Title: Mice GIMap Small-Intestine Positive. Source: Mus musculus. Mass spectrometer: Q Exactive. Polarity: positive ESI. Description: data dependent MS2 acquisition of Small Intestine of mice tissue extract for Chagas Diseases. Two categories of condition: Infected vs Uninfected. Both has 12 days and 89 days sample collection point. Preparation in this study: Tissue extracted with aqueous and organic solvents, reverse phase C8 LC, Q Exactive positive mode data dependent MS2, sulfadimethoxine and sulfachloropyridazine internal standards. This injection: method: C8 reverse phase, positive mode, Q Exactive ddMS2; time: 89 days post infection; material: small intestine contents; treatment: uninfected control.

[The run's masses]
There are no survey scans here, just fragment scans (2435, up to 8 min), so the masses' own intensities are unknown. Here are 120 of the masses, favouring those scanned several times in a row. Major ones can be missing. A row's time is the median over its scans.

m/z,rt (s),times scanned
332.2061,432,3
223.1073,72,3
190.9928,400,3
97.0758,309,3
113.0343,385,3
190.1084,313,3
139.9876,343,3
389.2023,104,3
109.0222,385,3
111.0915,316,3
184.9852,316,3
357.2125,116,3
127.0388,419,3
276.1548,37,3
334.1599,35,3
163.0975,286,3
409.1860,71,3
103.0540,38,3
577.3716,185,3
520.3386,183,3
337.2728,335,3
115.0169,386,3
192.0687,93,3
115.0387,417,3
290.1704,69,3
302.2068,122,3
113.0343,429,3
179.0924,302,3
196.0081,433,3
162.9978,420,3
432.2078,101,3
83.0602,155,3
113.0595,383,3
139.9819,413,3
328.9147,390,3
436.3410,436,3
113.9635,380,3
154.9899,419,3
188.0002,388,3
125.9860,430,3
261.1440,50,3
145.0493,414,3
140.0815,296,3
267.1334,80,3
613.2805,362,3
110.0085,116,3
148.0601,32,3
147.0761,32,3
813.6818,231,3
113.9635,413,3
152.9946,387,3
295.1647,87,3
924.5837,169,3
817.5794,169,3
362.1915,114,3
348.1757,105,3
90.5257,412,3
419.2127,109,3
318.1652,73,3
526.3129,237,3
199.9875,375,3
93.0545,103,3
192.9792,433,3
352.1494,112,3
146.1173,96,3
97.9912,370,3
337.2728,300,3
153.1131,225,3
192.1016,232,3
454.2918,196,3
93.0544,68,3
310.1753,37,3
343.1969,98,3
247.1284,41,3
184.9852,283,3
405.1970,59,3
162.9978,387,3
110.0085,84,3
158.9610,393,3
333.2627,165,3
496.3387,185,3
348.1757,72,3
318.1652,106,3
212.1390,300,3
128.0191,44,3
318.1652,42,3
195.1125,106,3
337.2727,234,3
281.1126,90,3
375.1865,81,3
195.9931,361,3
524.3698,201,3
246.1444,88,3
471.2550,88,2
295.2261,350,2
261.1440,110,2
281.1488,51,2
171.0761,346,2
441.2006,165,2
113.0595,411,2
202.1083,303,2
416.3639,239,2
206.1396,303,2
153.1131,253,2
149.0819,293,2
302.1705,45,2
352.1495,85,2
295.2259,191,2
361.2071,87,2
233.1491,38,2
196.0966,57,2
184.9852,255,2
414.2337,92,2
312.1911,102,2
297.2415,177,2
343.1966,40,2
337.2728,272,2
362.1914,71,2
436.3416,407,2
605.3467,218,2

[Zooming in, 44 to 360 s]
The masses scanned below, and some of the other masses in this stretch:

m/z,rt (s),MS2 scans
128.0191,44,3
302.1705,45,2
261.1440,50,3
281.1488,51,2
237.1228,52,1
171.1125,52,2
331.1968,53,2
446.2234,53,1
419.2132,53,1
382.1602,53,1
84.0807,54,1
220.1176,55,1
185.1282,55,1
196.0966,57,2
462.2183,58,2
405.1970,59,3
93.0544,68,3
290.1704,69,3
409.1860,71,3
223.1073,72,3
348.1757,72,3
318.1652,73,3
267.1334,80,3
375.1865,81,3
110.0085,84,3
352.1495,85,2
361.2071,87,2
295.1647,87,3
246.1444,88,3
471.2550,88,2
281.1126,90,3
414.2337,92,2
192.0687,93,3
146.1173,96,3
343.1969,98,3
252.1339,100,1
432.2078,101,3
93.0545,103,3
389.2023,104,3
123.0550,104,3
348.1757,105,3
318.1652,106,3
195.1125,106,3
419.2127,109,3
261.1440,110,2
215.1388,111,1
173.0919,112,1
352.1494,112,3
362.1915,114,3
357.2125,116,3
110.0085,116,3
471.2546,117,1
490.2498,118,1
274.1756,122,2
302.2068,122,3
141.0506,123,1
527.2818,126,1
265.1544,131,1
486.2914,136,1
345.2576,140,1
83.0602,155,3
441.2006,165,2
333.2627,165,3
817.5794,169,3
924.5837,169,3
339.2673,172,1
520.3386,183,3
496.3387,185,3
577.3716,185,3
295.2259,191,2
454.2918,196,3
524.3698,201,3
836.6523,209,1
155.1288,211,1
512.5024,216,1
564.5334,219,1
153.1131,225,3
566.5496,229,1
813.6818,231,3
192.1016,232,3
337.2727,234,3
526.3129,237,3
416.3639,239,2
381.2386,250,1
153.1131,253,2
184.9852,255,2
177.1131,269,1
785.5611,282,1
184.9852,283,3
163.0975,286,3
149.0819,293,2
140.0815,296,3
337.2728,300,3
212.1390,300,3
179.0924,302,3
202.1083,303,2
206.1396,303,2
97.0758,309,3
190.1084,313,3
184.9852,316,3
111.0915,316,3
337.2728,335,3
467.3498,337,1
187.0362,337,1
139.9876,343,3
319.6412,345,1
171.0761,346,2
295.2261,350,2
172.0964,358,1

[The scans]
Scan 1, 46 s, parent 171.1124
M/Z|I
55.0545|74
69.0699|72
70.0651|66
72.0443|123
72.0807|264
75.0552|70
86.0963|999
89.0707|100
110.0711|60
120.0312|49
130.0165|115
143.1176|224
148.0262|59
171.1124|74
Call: Ion formula C8H15N2O2+; adduct and structure open. Confidence 1.00.
Peak assignments: 55.0545 = C4H7+ | 69.0699 = C5H9+ | 70.0651 = C4H8N+ | 72.0443 = C3H6NO+ loss of C5H9NO | 72.0807 = C4H10N+ loss of C4H5NO2 | 75.0552 = C2H7N2O+ loss of C6H8O | 86.0963 = C5H12N+ loss of C3H3NO2 | 89.0707 = C3H9N2O+ loss of C5H6O | 143.1176 = C7H15N2O+ loss of CO | 171.1124 = C8H15N2O2+ precursor

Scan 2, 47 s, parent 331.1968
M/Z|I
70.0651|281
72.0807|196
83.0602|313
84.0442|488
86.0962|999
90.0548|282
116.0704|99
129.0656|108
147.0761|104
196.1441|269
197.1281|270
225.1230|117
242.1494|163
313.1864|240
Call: C14H27N4O5+; most likely C14H26N4O5 as [M+H]+. No structure assigned. Confidence 0.99.
Peak assignments: 70.0651 = C4H8N+ | 72.0807 = C4H10N+ | 83.0602 = C4H7N2+ | 84.0442 = C4H6NO+ | 86.0962 = C5H12N+ | 90.0548 = C3H8NO2+ | 116.0704 = C5H10NO2+ | 129.0656 = C5H9N2O2+ | 147.0761 = C5H11N2O3+ | 196.1441 = C10H18N3O+ | 197.1281 = C10H17N2O2+ | 225.1230 = C11H17N2O3+ | 242.1494 = C11H20N3O3+ loss of C3H7NO2 | 313.1864 = C14H25N4O4+ loss of H2O
Structure candidates for C14H26N4O5 [M+H]+, most likely first: Gln-Leu-Ala, CC(C)CC(NC(=O)C(N)CCC(N)=O)C(=O)NC(C)C(=O)O: 0.16 | Gln-Ile-Ala, CCC(C)C(NC(=O)C(N)CCC(N)=O)C(=O)NC(C)C(=O)O: 0.06 | not listed: 0.78

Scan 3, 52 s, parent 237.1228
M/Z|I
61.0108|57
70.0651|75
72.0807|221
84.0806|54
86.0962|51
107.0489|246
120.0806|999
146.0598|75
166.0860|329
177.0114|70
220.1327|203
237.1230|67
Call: C12H17N2O3+; most likely C12H16N2O3 as [M+H]+. No structure assigned. Confidence 0.93.
Peak assignments: 70.0651 = C4H8N+ | 72.0807 = C4H10N+ | 84.0806 = C5H10N+ | 86.0962 = C5H12N+ | 107.0489 = C7H7O+ | 120.0806 = C8H10N+ | 146.0598 = C9H8NO+ loss of C3H9NO2 | 166.0860 = C9H12NO2+ loss of C3H5NO | 237.1230 = C12H17N2O3+ precursor

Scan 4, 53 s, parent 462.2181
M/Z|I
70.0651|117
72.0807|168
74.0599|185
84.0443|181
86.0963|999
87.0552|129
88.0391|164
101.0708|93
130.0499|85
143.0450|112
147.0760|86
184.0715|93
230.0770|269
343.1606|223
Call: C18H32N5O9+; most likely C18H31N5O9 as [M+H]+. No structure assigned. Confidence 0.98. Class: Polypeptides.
Peak assignments: 70.0651 = C4H8N+ | 72.0807 = C4H10N+ | 74.0599 = C3H8NO+ | 84.0443 = C4H6NO+ | 86.0963 = C5H12N+ | 87.0552 = C3H7N2O+ | 88.0391 = C3H6NO2+ | 101.0708 = C4H9N2O+ | 130.0499 = C5H8NO3+ | 143.0450 = C5H7N2O3+ | 147.0760 = C5H11N2O3+ | 184.0715 = C7H10N3O3+ | 230.0770 = C8H12N3O5+ | 343.1606 = C14H23N4O6+
Structure candidates for C18H31N5O9 [M+H]+, most likely first: CCC(C)C(NC(=O)C(CC(=O)O)NC(=O)C(N)CC(N)=O)C(=O)NC(C(=O)O)C(C)O (in silico): 0.11 | not listed: 0.89

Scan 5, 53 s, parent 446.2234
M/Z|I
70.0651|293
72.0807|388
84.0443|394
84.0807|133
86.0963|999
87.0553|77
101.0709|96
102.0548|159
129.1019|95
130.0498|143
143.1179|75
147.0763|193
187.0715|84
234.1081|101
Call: C18H32N5O8+; most likely C18H31N5O8 as [M+H]+. No structure assigned. Confidence 0.91.
Peak assignments: 70.0651 = C4H8N+ | 72.0807 = C4H10N+ | 84.0443 = C4H6NO+ | 84.0807 = C5H10N+ | 86.0963 = C5H12N+ | 87.0553 = C3H7N2O+ | 101.0709 = C4H9N2O+ | 102.0548 = C4H8NO2+ | 129.1019 = C6H13N2O+ | 130.0498 = C5H8NO3+ | 143.1179 = C7H15N2O+ | 147.0763 = C5H11N2O3+ | 187.0715 = C7H11N2O4+ | 234.1081 = C8H16N3O5+

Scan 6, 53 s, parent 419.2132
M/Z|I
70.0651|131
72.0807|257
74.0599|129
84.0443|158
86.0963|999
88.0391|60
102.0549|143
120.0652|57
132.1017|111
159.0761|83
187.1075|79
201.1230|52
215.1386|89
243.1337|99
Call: C17H31N4O8+; most likely C17H30N4O8 as [M+H]+. No structure assigned. Confidence 0.97.
Peak assignments: 70.0651 = C4H8N+ | 72.0807 = C4H10N+ | 74.0599 = C3H8NO+ | 84.0443 = C4H6NO+ | 86.0963 = C5H12N+ | 88.0391 = C3H6NO2+ | 102.0549 = C4H8NO2+ | 120.0652 = C4H10NO3+ | 132.1017 = C6H14NO2+ | 159.0761 = C6H11N2O3+ | 187.1075 = C8H15N2O3+ | 201.1230 = C9H17N2O3+ | 215.1386 = C10H19N2O3+ | 243.1337 = C11H19N2O4+

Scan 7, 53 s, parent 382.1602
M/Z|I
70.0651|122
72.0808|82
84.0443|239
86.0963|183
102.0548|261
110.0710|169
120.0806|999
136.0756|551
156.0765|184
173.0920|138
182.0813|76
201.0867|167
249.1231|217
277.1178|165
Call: C17H24N3O7+; most likely C17H23N3O7 as [M+H]+. No structure assigned. Confidence 0.99.
Peak assignments: 70.0651 = C4H8N+ | 72.0808 = C4H10N+ | 84.0443 = C4H6NO+ | 86.0963 = C5H12N+ | 102.0548 = C4H8NO2+ | 110.0710 = C5H8N3+ | 120.0806 = C8H10N+ | 136.0756 = C8H10NO+ | 156.0765 = C6H10N3O2+ | 173.0920 = C7H13N2O3+ | 182.0813 = C9H12NO3+ | 201.0867 = C8H13N2O4+ | 249.1231 = C13H17N2O3+ | 277.1178 = C14H17N2O4+
Structure candidates for C17H23N3O7 [M+H]+, most likely first: Phe-Glu-Ser, NC(Cc1ccccc1)C(=O)NC(CCC(=O)O)C(=O)NC(CO)C(=O)O: 0.24 | Glu-Phe-Ser, NC(CCC(=O)O)C(=O)NC(Cc1ccccc1)C(=O)NC(CO)C(=O)O: 0.10 | not listed: 0.66

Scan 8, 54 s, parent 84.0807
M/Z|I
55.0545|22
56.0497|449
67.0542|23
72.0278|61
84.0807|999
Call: Ion formula C5H10N+; adduct and structure open. Confidence 1.00.
Peak assignments: 55.0545 = C4H7+ loss of CH3N | 56.0497 = C3H6N+ loss of C2H4 | 67.0542 = C5H7+ loss of NH3 | 84.0807 = C5H10N+ precursor

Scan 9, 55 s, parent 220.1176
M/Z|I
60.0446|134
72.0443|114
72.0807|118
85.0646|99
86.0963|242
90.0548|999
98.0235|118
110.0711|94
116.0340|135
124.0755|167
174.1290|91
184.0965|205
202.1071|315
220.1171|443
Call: Tentative: pantothenic acid (C9H17NO5, [M+H]+), C(=O)(NCCC(=O)O)C(O)C(C)(C)CO, or a close isomer. Belongs to Organic oxygen compounds / Organooxygen compounds.
Peak assignments: 72.0443 = C3H6NO+ | 85.0646 = C5H9O+ | 86.0963 = C5H12N+ | 90.0548 = C3H8NO2+ | 98.0235 = C4H4NO2+ | 116.0340 = C4H6NO3+ | 124.0755 = C7H10NO+ | 184.0965 = C9H14NO3+ loss of 2 H2O | 202.1071 = C9H16NO4+ loss of H2O | 220.1171 = C9H18NO5+ precursor

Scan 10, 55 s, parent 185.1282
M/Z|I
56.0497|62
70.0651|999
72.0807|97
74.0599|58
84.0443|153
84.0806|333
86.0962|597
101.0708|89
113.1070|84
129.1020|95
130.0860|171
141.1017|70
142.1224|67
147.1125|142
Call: Ion formula C9H17N2O2+; adduct and structure open. Confidence 1.00.
Peak assignments: 56.0497 = C3H6N+ | 70.0651 = C4H8N+ | 72.0807 = C4H10N+ | 74.0599 = C3H8NO+ | 84.0443 = C4H6NO+ | 84.0806 = C5H10N+ | 86.0962 = C5H12N+ loss of C4H5NO2 | 101.0708 = C4H9N2O+ loss of C5H8O | 113.1070 = C6H13N2+ loss of C3H4O2 | 129.1020 = C6H13N2O+ loss of C3H4O | 130.0860 = C6H12NO2+ loss of C3H5N | 141.1017 = C7H13N2O+ loss of C2H4O | 142.1224 = C8H16NO+ loss of HNCO | 147.1125 = C6H15N2O2+ loss of C3H2

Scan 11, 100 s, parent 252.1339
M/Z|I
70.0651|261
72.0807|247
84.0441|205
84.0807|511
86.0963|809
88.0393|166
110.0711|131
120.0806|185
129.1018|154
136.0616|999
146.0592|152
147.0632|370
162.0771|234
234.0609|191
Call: Small ions: 129.1018 C6H13N2O+, 120.0806 C8H10N+, 110.0711 C5H8N3+, 88.0393 C3H6NO2+, 86.0963 C5H12N+, 84.0807 C5H10N+, 84.0441 C4H6NO+, 72.0807 C4H10N+, 70.0651 C4H8N+. Formula: undetermined. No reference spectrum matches.

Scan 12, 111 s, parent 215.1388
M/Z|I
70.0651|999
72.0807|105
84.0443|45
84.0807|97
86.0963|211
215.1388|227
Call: C10H18N2O3, [M+H]+: H-Pro-Val-OH or an isomer (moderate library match). CC(C)C(NC(=O)C1CCCN1)C(=O)O. Compound class: Carboxylic acids and derivatives.
Peak assignments: 70.0651 = C4H8N+ | 72.0807 = C4H10N+ | 84.0443 = C4H6NO+ | 84.0807 = C5H10N+ | 86.0963 = C5H12N+ | 215.1388 = C10H19N2O3+ precursor

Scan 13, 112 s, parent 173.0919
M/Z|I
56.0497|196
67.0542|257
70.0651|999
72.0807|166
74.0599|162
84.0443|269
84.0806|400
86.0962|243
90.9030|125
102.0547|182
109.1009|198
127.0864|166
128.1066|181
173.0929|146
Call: Ion formula probably C7H13N2O3+. Confidence 0.84.
Peak assignments: 56.0497 = C3H6N+ | 67.0542 = C5H7+ | 70.0651 = C4H8N+ | 72.0807 = C4H10N+ | 74.0599 = C3H8NO+ loss of C4H5NO2 | 84.0443 = C4H6NO+ loss of C3H7NO2 | 84.0806 = C5H10N+ loss of C2H3NO3 | 86.0962 = C5H12N+ loss of C2HNO3 | 102.0547 = C4H8NO2+ loss of C3H5NO | 127.0864 = C6H11N2O+ loss of CH2O2 | 173.0929 = C7H13N2O3+ precursor

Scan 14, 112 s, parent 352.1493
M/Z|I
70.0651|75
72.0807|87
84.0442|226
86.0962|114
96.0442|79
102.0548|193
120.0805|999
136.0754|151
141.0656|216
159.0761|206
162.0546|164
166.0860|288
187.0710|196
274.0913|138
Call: C16H22N3O6+; most likely C16H21N3O6 as [M+H]+. No structure assigned. Confidence 0.99. Class: Carboxylic acids and derivatives.
Peak assignments: 70.0651 = C4H8N+ | 72.0807 = C4H10N+ | 84.0442 = C4H6NO+ | 86.0962 = C5H12N+ | 96.0442 = C5H6NO+ | 102.0548 = C4H8NO2+ | 120.0805 = C8H10N+ | 136.0754 = C8H10NO+ | 141.0656 = C6H9N2O2+ | 159.0761 = C6H11N2O3+ | 162.0546 = C9H8NO2+ | 166.0860 = C9H12NO2+ | 187.0710 = C7H11N2O4+

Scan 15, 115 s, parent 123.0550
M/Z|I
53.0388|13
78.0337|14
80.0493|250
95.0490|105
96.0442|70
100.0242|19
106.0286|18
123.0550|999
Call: Tentative: Nicotinamide (C6H6N2O, [M+H]+), NC(=O)c1cccnc1, or a close isomer. Could also be Isonicotinamide (NC(=O)c1ccncc1). Compound class: Organoheterocyclic compounds > Pyridines and derivatives.
Peak assignments: 53.0388 = C4H5+ loss of C2H2N2O | 78.0337 = C5H4N+ loss of CH3NO | 80.0493 = C5H6N+ loss of HNCO | 96.0442 = C5H6NO+ loss of HCN | 106.0286 = C6H4NO+ loss of NH3 | 123.0550 = C6H7N2O+ precursor

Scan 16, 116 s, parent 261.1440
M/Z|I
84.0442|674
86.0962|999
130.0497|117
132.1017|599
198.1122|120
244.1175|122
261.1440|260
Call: Level 2: gamma-Glutamylleucine | C11H20N2O5 | [M+H]+ | CC(C)CC(N=C(O)CCC(N)C(=O)O)C(=O)O Regioisomers cannot be ruled out by MS2. Belongs to Organic acids and derivatives / Carboxylic acids and derivatives.
Peak assignments: 84.0442 = C4H6NO+ | 86.0962 = C5H12N+ | 130.0497 = C5H8NO3+ | 132.1017 = C6H14NO2+ | 198.1122 = C10H16NO3+ loss of CH5NO2 | 244.1175 = C11H18NO5+ loss of NH3 | 261.1440 = C11H21N2O5+ precursor

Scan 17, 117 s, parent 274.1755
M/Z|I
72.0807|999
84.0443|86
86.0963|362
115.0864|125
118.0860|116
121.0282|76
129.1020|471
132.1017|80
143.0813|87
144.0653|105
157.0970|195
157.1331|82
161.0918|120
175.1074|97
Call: C12H24N3O4+; most likely C12H23N3O4 as [M+H]+. No structure assigned. Confidence 0.99.
Peak assignments: 72.0807 = C4H10N+ | 84.0443 = C4H6NO+ | 86.0963 = C5H12N+ | 115.0864 = C5H11N2O+ | 118.0860 = C5H12NO2+ | 121.0282 = C7H5O2+ | 129.1020 = C6H13N2O+ | 132.1017 = C6H14NO2+ | 143.0813 = C6H11N2O2+ | 144.0653 = C6H10NO3+ | 157.0970 = C7H13N2O2+ | 157.1331 = C8H17N2O+ | 161.0918 = C6H13N2O3+ | 175.1074 = C7H15N2O3+ loss of C5H9NO
Structure candidates for C12H23N3O4 [M+H]+, most likely first: Ala-Ala-Ile, CCC(C)C(NC(=O)C(C)NC(=O)C(C)N)C(=O)O: 0.12 | Gly-Val-Val, CC(C)C(NC(=O)C(NC(=O)CN)C(C)C)C(=O)O: 0.12 | not listed: 0.76

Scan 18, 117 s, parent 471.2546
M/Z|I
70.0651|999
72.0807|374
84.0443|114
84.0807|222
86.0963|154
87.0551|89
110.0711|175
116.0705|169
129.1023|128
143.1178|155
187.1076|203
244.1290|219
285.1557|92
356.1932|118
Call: C20H35N6O7+; most likely C20H34N6O7 as [M+H]+. No structure assigned. Confidence 0.97. Class: Polypeptides.
Peak assignments: 70.0651 = C4H8N+ | 72.0807 = C4H10N+ | 84.0443 = C4H6NO+ | 84.0807 = C5H10N+ | 86.0963 = C5H12N+ | 87.0551 = C3H7N2O+ | 110.0711 = C5H8N3+ | 116.0705 = C5H10NO2+ | 129.1023 = C6H13N2O+ | 143.1178 = C7H15N2O+ | 187.1076 = C8H15N2O3+ | 244.1290 = C10H18N3O4+ | 285.1557 = C12H21N4O4+

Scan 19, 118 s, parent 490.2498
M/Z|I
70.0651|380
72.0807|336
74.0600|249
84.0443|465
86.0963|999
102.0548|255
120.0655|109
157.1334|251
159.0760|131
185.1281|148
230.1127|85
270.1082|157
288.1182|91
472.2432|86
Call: C20H36N5O9+; most likely C20H35N5O9 as [M+H]+. No structure assigned. Confidence 0.95.
Peak assignments: 70.0651 = C4H8N+ | 72.0807 = C4H10N+ | 74.0600 = C3H8NO+ | 84.0443 = C4H6NO+ | 86.0963 = C5H12N+ | 102.0548 = C4H8NO2+ | 120.0655 = C4H10NO3+ | 157.1334 = C8H17N2O+ | 159.0760 = C6H11N2O3+ | 185.1281 = C9H17N2O2+ | 230.1127 = C9H16N3O4+ | 270.1082 = C11H16N3O5+ | 288.1182 = C11H18N3O6+

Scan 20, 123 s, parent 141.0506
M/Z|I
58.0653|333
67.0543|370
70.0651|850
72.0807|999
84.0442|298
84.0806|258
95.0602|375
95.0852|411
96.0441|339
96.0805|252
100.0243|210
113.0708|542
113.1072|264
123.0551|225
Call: Formula: undetermined. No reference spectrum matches.

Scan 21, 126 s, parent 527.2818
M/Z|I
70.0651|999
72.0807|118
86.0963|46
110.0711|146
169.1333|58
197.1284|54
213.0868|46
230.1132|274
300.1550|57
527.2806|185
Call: Ion formula probably C23H39N6O8+. Confidence 0.65.
Peak assignments: 70.0651 = C4H8N+ | 72.0807 = C4H10N+ | 86.0963 = C5H12N+ | 110.0711 = C5H8N3+ | 169.1333 = C9H17N2O+ | 197.1284 = C10H17N2O2+ | 213.0868 = C9H13N2O4+ | 230.1132 = C9H16N3O4+ | 300.1550 = C13H22N3O5+ | 527.2806 = C23H39N6O8+ precursor
Structure candidates for C23H38N6O8 [M+H]+, most likely first: CC(C)C(NC(=O)C1CCCN1C(=O)C(N)C(C)O)C(=O)NC(CC(N)=O)C(=O)N1CCCC1C(=O)O: 0.20 | not listed: 0.80

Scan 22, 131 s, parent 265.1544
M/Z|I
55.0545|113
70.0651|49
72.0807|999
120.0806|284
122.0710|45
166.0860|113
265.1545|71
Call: Valylphenylalanine, C14H20N2O3, [M+H]+, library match (level 2). SMILES CC(C)C(N)C(O)=NC(Cc1ccccc1)C(=O)O Regioisomers cannot be ruled out by MS2. Class: Carboxylic acids and derivatives.
Peak assignments: 55.0545 = C4H7+ | 70.0651 = C4H8N+ | 72.0807 = C4H10N+ | 120.0806 = C8H10N+ phenylalanine immonium | 166.0860 = C9H12NO2+ loss of C5H9NO | 265.1545 = C14H21N2O3+ precursor

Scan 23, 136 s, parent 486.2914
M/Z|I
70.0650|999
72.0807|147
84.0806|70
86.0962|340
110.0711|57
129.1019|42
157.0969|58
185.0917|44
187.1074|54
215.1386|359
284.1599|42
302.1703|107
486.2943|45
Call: C22H40N5O7+; most likely C22H39N5O7 as [M+H]+. No structure assigned. Confidence 0.89.
Peak assignments: 70.0650 = C4H8N+ | 72.0807 = C4H10N+ | 84.0806 = C5H10N+ | 86.0962 = C5H12N+ | 110.0711 = C5H8N3+ | 129.1019 = C6H13N2O+ | 157.0969 = C7H13N2O2+ | 185.0917 = C8H13N2O3+ | 187.1074 = C8H15N2O3+ | 215.1386 = C10H19N2O3+ | 284.1599 = C13H22N3O4+ | 302.1703 = C13H24N3O5+ | 486.2943 = C22H40N5O7+ precursor

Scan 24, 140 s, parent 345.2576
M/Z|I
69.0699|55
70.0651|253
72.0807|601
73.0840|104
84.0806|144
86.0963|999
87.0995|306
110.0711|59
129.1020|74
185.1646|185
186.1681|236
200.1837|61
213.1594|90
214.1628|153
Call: Ion formula probably C17H34N3O4+. The selected precursor is its M+1 isotope peak. Confidence 0.71.

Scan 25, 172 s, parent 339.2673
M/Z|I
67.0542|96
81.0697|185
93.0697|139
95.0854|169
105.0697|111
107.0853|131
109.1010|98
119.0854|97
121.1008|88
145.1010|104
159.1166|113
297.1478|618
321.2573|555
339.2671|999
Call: Ion formula probably C24H35O+. Confidence 0.64.
Peak assignments: 67.0542 = C5H7+ | 81.0697 = C6H9+ | 93.0697 = C7H9+ | 95.0854 = C7H11+ | 105.0697 = C8H9+ | 107.0853 = C8H11+ | 109.1010 = C8H13+ | 119.0854 = C9H11+ | 121.1008 = C9H13+ | 145.1010 = C11H13+ | 159.1166 = C12H15+ | 321.2573 = C24H33+ loss of H2O | 339.2671 = C24H35O+ precursor

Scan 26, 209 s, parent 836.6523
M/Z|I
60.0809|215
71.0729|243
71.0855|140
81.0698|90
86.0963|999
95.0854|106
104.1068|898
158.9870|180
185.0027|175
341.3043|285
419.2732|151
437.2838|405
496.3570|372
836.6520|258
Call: Small ions: 104.1068 C5H14NO+, 95.0854 C7H11+, 86.0963 C5H12N+, 81.0698 C6H9+, 71.0855 C5H11+, 60.0809 C3H10N+. Formula: undetermined. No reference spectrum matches.

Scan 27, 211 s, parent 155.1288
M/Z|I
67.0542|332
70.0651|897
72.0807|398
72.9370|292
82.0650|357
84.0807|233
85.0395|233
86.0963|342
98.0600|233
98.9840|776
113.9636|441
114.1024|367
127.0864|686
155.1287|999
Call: Ion formula probably C7H15N4+.

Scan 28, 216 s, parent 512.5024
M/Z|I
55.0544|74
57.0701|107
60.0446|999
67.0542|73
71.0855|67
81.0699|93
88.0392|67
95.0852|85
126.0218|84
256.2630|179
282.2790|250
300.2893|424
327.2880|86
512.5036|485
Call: Ion formula probably C32H66NO3+. Confidence 0.70.
Peak assignments: 55.0544 = C4H7+ | 57.0701 = C4H9+ | 60.0446 = C2H6NO+ | 67.0542 = C5H7+ | 71.0855 = C5H11+ | 81.0699 = C6H9+ | 88.0392 = C3H6NO2+ | 95.0852 = C7H11+ | 256.2630 = C16H34NO+ | 282.2790 = C18H36NO+ | 300.2893 = C18H38NO2+ | 327.2880 = C20H39O3+ | 512.5036 = C32H66NO3+ precursor

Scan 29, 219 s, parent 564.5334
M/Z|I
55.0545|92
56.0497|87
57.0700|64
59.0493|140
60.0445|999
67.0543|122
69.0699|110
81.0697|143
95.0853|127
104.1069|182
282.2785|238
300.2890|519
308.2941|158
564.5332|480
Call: Ion formula C36H70NO3+; adduct and structure open. Confidence 0.98.
Peak assignments: 55.0545 = C4H7+ | 56.0497 = C3H6N+ | 57.0700 = C4H9+ | 59.0493 = C3H7O+ | 60.0445 = C2H6NO+ | 67.0543 = C5H7+ | 69.0699 = C5H9+ | 81.0697 = C6H9+ | 95.0853 = C7H11+ | 104.1069 = C5H14NO+ | 282.2785 = C18H36NO+ | 300.2890 = C18H38NO2+ | 308.2941 = C20H38NO+ | 564.5332 = C36H70NO3+ precursor

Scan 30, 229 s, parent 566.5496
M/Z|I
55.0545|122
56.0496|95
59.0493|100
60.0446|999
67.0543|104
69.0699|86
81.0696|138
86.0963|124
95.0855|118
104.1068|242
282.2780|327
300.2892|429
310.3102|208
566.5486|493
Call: C36H72NO3+; most likely C36H73NO4 as [M+H-H2O]+. No structure assigned. Confidence 0.95. Class: Sphingolipids.
Peak assignments: 55.0545 = C4H7+ | 56.0496 = C3H6N+ | 59.0493 = C3H7O+ | 60.0446 = C2H6NO+ | 67.0543 = C5H7+ | 69.0699 = C5H9+ | 81.0696 = C6H9+ | 86.0963 = C5H12N+ | 95.0855 = C7H11+ | 104.1068 = C5H14NO+ | 282.2780 = C18H36NO+ | 300.2892 = C18H38NO2+ | 310.3102 = C20H40NO+ | 566.5486 = C36H72NO3+ precursor

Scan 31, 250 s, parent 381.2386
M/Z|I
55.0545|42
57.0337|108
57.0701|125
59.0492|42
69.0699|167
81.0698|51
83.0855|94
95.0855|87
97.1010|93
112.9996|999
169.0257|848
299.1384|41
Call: Small ions: 97.1010 C7H13+, 95.0855 C7H11+, 83.0855 C6H11+, 81.0698 C6H9+, 69.0699 C5H9+, 57.0701 C4H9+, 57.0337 C3H5O+. Formula candidates: C18H38O6P+ 0.15. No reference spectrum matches.

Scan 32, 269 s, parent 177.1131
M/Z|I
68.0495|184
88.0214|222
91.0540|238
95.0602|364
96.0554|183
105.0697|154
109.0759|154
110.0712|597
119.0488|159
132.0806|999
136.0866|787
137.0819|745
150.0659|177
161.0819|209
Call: Ion formula probably C9H13N4+. Confidence 0.69.
Peak assignments: 68.0495 = C4H6N+ | 91.0540 = C7H7+ loss of C2H6N4 | 95.0602 = C5H7N2+ loss of C4H6N2 | 96.0554 = C4H6N3+ loss of C5H7N | 109.0759 = C6H9N2+ loss of C3H4N2 | 110.0712 = C5H8N3+ loss of C4H5N | 136.0866 = C7H10N3+ loss of C2H3N | 137.0819 = C6H9N4+ loss of C3H4 | 161.0819 = C8H9N4+ loss of CH4

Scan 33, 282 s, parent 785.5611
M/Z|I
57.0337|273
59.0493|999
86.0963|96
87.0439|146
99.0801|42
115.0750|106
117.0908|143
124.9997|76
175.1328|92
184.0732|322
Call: Small ions: 117.0908 C6H13O2+, 115.0750 C6H11O2+, 87.0439 C4H7O2+, 86.0963 C5H12N+, 59.0493 C3H7O+, 57.0337 C3H5O+. Formula: undetermined. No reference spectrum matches.

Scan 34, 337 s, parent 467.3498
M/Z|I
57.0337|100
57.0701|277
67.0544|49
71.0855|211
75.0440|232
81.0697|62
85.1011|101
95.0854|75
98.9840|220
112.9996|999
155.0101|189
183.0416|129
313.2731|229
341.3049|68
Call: C24H52O6P+; most likely C24H51O6P as [M+H]+. No structure assigned. Confidence 0.90.
Peak assignments: 57.0337 = C3H5O+ | 57.0701 = C4H9+ | 67.0544 = C5H7+ | 71.0855 = C5H11+ | 75.0440 = C3H7O2+ | 81.0697 = C6H9+ | 85.1011 = C6H13+ | 95.0854 = C7H11+ | 98.9840 = H4O4P+ | 112.9996 = CH6O4P+ | 155.0101 = C3H8O5P+ | 183.0416 = C5H12O5P+ | 313.2731 = C19H37O3+ | 341.3049 = C21H41O3+
Structure candidates for C24H51O6P [M+H]+, most likely first: CCCCCCCCCCCCCCCCCCCCOCC(O)COP(=O)(O)OC (in silico): 0.16 | COP(=O)(O)OCC(O)COCCC(C)CCCC(C)CCCC(C)CCCC(C)C (in silico): 0.06 | not listed: 0.78

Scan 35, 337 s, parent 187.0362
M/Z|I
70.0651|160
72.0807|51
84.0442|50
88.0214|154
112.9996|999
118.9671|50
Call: Small ions: 70.0651 C4H8N+. Formula: undetermined. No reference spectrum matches.

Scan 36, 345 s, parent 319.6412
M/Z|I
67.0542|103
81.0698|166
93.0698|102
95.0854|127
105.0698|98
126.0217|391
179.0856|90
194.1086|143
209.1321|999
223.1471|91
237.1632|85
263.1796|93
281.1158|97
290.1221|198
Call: Small ions: 105.0698 C8H9+, 95.0854 C7H11+, 93.0698 C7H9+, 81.0698 C6H9+, 67.0542 C5H7+. Formula: undetermined. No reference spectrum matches.

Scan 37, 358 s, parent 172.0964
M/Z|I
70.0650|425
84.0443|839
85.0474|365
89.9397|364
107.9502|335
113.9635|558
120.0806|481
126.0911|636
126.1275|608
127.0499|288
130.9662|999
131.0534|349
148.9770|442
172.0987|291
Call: C8H14NO3+; most likely C8H13NO3 as [M+H]+. No structure assigned.

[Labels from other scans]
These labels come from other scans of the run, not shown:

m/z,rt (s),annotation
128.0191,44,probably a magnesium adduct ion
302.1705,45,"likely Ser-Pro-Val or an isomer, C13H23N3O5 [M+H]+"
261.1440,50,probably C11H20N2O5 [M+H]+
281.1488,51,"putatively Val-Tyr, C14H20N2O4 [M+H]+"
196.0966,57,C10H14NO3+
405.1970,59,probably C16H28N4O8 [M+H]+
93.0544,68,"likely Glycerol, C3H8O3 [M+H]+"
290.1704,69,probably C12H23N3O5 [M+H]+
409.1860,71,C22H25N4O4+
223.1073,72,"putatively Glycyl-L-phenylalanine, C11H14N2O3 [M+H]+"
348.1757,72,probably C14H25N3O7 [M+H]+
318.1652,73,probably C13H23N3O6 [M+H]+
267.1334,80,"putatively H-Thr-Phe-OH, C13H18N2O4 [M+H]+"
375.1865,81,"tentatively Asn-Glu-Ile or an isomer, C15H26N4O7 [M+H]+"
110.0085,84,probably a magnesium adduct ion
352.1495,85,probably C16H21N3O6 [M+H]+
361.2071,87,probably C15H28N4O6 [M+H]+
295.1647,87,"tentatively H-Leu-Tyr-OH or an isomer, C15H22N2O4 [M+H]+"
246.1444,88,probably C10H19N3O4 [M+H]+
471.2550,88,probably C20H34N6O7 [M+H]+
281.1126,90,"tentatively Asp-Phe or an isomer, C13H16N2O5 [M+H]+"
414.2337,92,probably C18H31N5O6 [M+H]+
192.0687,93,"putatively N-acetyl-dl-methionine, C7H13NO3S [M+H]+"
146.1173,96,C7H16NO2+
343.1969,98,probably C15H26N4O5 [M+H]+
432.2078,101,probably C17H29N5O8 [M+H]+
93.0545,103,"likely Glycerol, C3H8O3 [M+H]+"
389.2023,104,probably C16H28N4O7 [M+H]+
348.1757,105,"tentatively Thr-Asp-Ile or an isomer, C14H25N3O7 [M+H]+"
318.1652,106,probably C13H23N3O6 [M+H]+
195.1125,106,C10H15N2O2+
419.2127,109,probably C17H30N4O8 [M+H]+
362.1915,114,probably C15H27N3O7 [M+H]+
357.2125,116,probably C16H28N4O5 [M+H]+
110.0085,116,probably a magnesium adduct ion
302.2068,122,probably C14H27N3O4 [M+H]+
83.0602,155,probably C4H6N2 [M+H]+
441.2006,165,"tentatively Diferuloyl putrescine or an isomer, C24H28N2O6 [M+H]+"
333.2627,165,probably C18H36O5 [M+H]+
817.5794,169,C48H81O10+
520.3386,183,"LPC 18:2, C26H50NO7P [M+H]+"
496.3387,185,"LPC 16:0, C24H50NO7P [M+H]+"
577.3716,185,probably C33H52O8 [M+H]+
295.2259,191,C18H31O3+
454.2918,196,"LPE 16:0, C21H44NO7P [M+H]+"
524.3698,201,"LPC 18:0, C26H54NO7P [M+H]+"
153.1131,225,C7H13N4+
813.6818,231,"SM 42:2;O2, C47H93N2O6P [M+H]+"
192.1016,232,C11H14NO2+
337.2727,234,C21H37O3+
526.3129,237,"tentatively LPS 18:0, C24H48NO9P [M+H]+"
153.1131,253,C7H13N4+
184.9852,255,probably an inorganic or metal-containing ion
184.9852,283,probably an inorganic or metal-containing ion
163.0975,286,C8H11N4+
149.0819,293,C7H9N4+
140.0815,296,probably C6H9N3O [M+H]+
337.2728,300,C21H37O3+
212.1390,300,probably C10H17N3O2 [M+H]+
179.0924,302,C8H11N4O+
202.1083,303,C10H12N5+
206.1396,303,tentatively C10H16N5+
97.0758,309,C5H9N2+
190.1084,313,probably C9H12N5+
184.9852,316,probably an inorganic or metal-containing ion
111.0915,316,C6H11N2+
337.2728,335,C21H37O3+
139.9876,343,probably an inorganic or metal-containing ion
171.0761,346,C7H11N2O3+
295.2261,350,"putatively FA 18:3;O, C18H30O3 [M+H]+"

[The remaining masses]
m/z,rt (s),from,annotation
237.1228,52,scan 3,probably C12H16N2O3 [M+H]+
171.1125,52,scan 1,C8H15N2O2+
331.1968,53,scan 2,probably C14H26N4O5 [M+H]+
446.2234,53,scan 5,probably C18H31N5O8 [M+H]+
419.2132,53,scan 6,probably C17H30N4O8 [M+H]+
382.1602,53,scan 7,probably C17H23N3O7 [M+H]+
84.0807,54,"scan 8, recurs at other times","C5H10N+ (perhaps background, or a peak's tail)"
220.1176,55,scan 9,"tentatively pantothenic acid or an isomer, C9H17NO5 [M+H]+"
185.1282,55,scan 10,C9H17N2O2+
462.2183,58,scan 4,probably C18H31N5O9 [M+H]+
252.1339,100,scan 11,no label
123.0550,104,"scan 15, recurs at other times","tentatively Nicotinamide or an isomer, C6H6N2O [M+H]+ (perhaps background, or a peak's tail)"
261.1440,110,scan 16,"putatively gamma-Glutamylleucine or an isomer, C11H20N2O5 [M+H]+"
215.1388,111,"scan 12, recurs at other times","tentatively H-Pro-Val-OH or an isomer, C10H18N2O3 [M+H]+ (perhaps background, or a peak's tail)"
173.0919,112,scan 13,tentatively C7H13N2O3+
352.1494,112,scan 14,probably C16H21N3O6 [M+H]+
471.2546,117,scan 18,probably C20H34N6O7 [M+H]+
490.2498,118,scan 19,probably C20H35N5O9 [M+H]+
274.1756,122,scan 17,probably C12H23N3O4 [M+H]+
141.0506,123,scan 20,no label
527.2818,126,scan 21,tentatively C23H39N6O8+
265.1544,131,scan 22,"putatively Valylphenylalanine, C14H20N2O3 [M+H]+"
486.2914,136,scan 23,probably C22H39N5O7 [M+H]+
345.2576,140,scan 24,perhaps an isotope peak of C17H34N3O4+
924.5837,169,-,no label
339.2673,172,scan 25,tentatively C24H35O+
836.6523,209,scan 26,no label
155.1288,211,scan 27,tentatively C7H15N4+
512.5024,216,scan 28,tentatively C32H66NO3+
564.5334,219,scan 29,C36H70NO3+
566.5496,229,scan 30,probably C36H73NO4 [M+H-H2O]+
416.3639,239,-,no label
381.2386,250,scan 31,no label
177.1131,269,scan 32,tentatively C9H13N4+
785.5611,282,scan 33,no label
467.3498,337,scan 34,probably C24H51O6P [M+H]+
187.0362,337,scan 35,no label
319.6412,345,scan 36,no label
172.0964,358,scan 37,probably C8H13NO3 [M+H]+